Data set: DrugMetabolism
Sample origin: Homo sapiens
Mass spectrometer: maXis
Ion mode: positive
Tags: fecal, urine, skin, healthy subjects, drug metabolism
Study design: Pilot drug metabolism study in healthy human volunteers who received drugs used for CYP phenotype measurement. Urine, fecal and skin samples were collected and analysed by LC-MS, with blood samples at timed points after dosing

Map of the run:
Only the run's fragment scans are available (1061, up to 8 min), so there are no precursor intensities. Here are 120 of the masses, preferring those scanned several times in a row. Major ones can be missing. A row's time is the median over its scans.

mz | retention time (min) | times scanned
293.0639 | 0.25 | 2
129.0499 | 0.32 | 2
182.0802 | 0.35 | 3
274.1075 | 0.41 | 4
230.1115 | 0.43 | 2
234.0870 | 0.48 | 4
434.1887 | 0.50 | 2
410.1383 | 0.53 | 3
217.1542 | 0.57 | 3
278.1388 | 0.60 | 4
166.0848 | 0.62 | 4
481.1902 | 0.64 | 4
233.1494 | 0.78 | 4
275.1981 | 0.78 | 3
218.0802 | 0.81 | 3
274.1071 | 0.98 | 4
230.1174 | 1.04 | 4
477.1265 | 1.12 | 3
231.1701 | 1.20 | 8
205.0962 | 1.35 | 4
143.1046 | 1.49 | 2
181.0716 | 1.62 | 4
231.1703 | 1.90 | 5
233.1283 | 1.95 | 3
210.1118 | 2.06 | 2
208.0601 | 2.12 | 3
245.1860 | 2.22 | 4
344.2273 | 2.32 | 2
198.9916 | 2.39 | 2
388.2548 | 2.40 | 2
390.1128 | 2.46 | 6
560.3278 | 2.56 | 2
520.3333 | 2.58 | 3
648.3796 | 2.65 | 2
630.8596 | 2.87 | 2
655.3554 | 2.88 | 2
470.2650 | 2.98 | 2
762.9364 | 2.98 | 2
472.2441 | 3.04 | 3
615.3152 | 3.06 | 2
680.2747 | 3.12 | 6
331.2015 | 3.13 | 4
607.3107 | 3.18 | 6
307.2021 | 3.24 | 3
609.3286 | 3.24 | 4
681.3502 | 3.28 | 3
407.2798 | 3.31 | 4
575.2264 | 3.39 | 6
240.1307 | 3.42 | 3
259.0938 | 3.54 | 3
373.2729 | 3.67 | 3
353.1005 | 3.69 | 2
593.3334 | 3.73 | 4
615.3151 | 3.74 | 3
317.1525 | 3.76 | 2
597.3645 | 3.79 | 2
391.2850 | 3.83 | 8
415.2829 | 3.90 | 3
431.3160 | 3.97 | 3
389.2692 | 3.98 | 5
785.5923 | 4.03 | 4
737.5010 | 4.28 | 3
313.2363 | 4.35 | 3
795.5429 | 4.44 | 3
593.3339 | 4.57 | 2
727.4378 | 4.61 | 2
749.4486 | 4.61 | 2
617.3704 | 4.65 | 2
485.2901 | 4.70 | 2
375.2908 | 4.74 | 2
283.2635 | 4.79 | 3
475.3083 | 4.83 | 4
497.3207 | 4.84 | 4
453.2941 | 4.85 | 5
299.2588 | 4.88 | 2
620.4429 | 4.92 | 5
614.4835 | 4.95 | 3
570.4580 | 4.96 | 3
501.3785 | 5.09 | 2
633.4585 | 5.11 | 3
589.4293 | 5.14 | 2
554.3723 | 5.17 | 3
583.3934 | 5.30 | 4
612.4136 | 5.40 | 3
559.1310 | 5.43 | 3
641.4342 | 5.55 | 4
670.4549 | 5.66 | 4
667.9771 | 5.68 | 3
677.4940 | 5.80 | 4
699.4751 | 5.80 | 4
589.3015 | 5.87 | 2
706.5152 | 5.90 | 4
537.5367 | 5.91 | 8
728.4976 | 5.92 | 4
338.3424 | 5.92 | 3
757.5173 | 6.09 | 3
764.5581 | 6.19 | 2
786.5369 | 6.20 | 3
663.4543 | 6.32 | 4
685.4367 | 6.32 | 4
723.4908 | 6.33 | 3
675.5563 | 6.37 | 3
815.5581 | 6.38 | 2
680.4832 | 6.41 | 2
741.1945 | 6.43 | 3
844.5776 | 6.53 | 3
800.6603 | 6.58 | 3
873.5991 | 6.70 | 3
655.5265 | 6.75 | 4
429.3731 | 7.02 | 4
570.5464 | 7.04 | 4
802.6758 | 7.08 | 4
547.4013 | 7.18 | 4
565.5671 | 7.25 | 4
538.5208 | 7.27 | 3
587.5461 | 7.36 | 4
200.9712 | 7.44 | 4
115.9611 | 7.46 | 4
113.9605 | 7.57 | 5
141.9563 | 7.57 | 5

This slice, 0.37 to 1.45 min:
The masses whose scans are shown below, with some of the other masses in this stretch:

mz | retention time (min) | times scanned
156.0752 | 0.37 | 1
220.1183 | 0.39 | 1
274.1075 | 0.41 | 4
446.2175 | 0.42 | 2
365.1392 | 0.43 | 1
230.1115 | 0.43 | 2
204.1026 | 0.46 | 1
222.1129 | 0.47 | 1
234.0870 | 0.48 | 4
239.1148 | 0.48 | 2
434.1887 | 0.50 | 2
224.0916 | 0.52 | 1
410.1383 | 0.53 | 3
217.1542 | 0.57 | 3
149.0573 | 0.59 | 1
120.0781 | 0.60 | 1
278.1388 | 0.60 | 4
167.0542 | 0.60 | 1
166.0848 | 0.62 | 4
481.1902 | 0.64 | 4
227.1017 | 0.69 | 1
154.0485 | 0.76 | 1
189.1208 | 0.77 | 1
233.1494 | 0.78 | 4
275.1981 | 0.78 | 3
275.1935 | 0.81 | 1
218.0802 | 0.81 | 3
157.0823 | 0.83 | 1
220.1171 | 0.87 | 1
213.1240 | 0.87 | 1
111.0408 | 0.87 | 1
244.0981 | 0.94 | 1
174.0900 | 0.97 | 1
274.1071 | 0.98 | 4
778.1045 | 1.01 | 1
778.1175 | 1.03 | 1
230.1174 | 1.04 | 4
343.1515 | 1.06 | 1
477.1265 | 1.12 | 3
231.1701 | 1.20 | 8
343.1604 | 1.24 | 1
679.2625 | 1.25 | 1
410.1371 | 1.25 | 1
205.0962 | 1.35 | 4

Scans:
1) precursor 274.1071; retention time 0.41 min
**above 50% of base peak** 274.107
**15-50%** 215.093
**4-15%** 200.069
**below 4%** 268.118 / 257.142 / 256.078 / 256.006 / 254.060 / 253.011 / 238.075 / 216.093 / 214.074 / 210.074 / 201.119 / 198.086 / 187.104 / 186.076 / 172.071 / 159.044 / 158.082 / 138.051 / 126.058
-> Best ion formula, uncertain: C15H16NO4+. Confidence 0.55.
Peaks: 158.082 = C7H12NO3+; 159.044 = C10H7O2+; 186.076 = C8H12NO4+; 200.069 = C12H10NO2+; 210.074 = C10H12NO4+; 274.107 = C15H16NO4+ precursor

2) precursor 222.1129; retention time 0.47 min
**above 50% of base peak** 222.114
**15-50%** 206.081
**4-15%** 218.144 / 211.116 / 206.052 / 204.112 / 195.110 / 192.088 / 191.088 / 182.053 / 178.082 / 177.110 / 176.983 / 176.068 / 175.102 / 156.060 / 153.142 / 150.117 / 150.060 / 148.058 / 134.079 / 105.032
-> Best ion formula, uncertain: C12H16NO3+.

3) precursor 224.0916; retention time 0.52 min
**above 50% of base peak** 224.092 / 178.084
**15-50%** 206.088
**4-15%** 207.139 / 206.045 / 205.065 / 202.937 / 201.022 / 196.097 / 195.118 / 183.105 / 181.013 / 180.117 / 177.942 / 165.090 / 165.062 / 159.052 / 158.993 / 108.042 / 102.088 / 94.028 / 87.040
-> Best ion formula, uncertain: C11H14NO4+. Confidence 0.90.
Peaks: 94.028 = C5H4NO+; 108.042 = C6H6NO+; 165.090 = C10H13O2+; 178.084 = C10H12NO2+; 196.097 = C10H14NO3+; 224.092 = C11H14NO4+ precursor

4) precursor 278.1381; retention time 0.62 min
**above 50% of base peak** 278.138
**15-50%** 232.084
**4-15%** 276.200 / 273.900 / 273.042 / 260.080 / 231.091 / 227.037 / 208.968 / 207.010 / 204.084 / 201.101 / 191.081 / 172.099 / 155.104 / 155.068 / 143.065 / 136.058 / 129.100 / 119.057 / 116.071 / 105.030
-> By mass alone: 116.071 C5H10NO2+. Formula: undetermined. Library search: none.

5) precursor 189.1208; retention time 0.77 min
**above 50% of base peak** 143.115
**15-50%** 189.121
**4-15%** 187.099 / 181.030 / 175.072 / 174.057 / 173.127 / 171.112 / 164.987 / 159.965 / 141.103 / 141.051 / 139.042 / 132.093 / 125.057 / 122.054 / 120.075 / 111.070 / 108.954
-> Neutral losses: CH2O2 to 143.115. Formula: undetermined. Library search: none.

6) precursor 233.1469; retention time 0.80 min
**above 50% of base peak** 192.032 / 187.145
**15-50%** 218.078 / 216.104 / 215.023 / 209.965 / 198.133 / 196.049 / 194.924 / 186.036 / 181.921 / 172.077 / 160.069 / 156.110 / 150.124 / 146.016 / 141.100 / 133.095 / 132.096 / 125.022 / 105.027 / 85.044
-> Best ion formula, uncertain: C10H21N2O4+. A better scan would help confirm this.

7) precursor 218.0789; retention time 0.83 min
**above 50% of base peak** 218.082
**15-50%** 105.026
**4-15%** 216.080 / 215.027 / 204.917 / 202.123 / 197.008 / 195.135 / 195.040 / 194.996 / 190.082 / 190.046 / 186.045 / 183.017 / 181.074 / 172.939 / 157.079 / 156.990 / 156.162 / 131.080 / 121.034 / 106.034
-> Neutral losses: CO to 190.082, C2H4 to 190.046. Formula: undetermined. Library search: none.

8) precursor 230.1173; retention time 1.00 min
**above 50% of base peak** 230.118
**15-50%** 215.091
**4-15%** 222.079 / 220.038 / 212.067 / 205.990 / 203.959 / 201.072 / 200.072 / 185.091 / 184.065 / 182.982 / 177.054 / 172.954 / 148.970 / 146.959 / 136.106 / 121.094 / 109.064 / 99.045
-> Best ion formula, uncertain: C14H16NO2+. The call may need more than this one scan.

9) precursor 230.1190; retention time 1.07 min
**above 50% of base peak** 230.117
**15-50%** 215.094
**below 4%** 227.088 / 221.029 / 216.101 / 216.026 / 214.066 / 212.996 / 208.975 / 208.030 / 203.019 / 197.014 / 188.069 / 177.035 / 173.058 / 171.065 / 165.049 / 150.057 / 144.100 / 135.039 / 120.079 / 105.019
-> Tentative formulas, best first: C14H16NO2+, score 0.20. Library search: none.

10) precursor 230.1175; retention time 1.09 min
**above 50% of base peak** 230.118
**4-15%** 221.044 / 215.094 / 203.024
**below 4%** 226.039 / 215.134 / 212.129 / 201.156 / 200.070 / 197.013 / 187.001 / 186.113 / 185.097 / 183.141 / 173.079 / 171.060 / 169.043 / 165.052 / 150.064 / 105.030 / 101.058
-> Best ion formula, uncertain: C14H16NO2+. The call may need more than this one scan.

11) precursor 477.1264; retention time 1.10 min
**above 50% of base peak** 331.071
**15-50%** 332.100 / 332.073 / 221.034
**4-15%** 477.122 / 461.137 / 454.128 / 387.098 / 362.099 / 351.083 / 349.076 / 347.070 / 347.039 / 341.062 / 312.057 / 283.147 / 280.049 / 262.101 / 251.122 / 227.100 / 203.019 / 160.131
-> Reads as metal adduct ion. A better scan would help confirm this. Confidence 0.71.

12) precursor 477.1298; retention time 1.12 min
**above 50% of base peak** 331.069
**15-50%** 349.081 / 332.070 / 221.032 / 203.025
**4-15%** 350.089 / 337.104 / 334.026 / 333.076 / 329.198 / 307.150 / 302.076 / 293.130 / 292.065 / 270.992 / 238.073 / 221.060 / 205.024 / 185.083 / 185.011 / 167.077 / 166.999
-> Reads as metal adduct ion. A better scan would help confirm this. Confidence 0.62.

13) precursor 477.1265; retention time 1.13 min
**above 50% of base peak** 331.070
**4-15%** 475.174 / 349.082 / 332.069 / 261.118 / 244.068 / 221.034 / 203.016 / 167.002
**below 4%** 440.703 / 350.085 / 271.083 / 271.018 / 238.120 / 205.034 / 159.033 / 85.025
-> Reads as metal adduct ion. A better scan would help confirm this. Confidence 0.68.

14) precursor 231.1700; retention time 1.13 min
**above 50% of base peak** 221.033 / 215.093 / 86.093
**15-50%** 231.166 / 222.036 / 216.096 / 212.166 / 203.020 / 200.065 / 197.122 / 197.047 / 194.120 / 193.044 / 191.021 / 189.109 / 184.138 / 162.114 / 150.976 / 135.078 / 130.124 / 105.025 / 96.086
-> Best ion formula, uncertain: C11H23N2O3+. A better scan would help confirm this.

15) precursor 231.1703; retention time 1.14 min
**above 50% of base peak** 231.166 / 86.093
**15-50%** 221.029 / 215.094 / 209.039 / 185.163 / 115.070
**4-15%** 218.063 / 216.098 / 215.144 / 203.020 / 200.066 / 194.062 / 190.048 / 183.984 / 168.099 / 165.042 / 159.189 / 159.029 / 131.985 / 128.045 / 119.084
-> Best ion formula, uncertain: C11H23N2O3+. A better scan would help confirm this.

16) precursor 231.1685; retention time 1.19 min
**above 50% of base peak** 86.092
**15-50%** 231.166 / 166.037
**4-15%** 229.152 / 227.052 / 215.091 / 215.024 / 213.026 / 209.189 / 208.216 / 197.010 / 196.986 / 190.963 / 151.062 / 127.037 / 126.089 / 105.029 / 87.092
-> Best ion formula, uncertain: C11H23N2O3+. A better scan would help confirm this. Much of the strong signal is not assigned to this ion.

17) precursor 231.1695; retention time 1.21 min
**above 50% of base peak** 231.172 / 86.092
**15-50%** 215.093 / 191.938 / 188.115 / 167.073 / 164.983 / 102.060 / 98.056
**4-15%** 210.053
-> Best ion formula, uncertain: C11H23N2O3+. A better scan would help confirm this.

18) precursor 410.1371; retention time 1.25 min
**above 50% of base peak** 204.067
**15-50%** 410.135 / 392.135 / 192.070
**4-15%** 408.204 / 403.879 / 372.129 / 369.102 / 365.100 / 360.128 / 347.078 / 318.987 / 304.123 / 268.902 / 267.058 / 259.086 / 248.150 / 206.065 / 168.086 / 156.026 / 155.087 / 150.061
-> Best ion formula, uncertain: C24H21NNaO4+. This ion alone may not settle the call.

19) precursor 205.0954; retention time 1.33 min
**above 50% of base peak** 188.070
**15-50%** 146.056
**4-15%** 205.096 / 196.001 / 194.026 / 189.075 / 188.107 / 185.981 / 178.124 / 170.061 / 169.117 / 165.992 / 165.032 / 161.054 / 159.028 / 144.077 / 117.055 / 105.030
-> Best ion formula, uncertain: C11H13N2O2+. Confidence 0.55.
Candidates for C11H12N2O2 [M+H]+, with the chance of each: 2-(1H-indol-3-ylmethylamino)acetic acid, O=C(O)CNCc1c[nH]c2ccccc12, p=10%; Tryptophan, NC(Cc1c[nH]c2ccccc12)C(=O)O, p=6%; not listed, p=84%
Peaks: 188.070 = C11H10NO2+; 205.096 = C11H13N2O2+ precursor

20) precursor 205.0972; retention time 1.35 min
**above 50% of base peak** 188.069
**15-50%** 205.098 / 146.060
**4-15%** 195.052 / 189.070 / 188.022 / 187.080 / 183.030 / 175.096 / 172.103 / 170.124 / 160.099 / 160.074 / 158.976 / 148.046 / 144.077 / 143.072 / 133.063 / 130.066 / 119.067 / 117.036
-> [M+H]+ of C11H12N2O2, probably Tryptophan, NC(Cc1c[nH]c2ccccc12)C(=O)O. Confidence 0.79. Likely class: Indoles and derivatives. A better scan would help confirm this.
Candidates for C11H12N2O2 [M+H]+, with the chance of each: Tryptophan, NC(Cc1c[nH]c2ccccc12)C(=O)O, p=79%; not listed, p=21%
Peaks: 133.063 = C9H9O+; 146.060 = C9H8NO+; 160.074 = C10H10NO+; 188.069 = C11H10NO2+; 205.098 = C11H13N2O2+ precursor

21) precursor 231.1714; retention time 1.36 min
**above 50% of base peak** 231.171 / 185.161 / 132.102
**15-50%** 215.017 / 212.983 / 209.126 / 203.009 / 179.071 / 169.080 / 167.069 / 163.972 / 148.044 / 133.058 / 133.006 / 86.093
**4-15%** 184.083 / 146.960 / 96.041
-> Best ion formula, uncertain: C11H23N2O3+. The call may need more than this one scan. Much of the strong signal is not assigned to this ion.

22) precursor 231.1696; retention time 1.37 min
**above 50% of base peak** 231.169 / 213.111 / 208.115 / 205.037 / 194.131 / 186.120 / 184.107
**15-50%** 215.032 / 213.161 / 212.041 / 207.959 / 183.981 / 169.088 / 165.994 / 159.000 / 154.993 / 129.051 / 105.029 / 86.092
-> Best ion formula, uncertain: C11H23N2O3+. A better scan would help confirm this. Much of the strong signal is not assigned to this ion.

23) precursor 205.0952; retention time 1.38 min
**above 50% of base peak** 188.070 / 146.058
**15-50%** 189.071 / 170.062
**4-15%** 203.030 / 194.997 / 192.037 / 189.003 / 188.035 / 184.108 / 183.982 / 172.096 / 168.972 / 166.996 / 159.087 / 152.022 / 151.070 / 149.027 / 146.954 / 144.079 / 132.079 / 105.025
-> [M+H]+ of C11H12N2O2, probably Tryptophan, NC(Cc1c[nH]c2ccccc12)C(=O)O. A better scan would help confirm this. Confidence 0.70.
Candidates for C11H12N2O2 [M+H]+, with the chance of each: Tryptophan, NC(Cc1c[nH]c2ccccc12)C(=O)O, p=70%; not listed, p=30%
Peaks: 132.079 = C9H10N+; 144.079 = C10H10N+; 146.058 = C9H8NO+; 188.070 = C11H10NO2+

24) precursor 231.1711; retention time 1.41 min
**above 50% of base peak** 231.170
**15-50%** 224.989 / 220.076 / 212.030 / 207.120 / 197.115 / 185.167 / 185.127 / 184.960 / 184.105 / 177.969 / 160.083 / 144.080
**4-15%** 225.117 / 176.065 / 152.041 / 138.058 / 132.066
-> Best ion formula, uncertain: C11H23N2O3+. A better scan would help confirm this.

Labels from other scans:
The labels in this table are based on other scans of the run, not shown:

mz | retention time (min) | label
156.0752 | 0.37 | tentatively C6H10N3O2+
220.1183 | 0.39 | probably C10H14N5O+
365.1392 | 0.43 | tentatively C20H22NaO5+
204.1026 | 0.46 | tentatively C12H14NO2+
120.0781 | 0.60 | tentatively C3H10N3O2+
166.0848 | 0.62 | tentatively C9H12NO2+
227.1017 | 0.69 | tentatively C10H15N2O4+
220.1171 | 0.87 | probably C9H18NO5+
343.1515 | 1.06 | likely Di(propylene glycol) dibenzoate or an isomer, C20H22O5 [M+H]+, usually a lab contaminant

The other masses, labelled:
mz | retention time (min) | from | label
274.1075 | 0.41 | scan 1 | tentatively C15H16NO4+
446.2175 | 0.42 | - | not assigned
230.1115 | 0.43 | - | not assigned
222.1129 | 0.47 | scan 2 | tentatively C12H16NO3+
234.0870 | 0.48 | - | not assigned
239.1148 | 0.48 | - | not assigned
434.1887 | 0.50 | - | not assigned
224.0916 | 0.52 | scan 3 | tentatively C11H14NO4+
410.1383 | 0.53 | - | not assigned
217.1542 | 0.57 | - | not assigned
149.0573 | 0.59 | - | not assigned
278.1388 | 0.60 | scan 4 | not assigned
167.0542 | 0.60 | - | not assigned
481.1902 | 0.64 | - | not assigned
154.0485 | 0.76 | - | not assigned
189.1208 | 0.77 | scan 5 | not assigned
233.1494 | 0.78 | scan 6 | tentatively C10H21N2O4+
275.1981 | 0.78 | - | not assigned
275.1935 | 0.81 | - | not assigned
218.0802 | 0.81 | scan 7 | not assigned
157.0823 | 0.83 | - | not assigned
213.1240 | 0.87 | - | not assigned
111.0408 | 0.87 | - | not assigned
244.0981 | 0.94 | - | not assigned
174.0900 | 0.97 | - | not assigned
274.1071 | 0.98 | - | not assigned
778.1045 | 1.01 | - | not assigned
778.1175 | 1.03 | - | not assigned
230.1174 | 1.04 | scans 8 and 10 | tentatively C14H16NO2+
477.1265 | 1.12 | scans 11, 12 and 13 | probably a metal adduct ion
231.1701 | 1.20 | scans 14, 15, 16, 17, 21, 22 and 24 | tentatively C11H23N2O3+
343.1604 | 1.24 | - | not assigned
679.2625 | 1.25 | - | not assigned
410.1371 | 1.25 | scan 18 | tentatively C24H21NNaO4+
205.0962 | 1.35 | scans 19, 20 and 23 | likely Tryptophan, C11H12N2O2 [M+H]+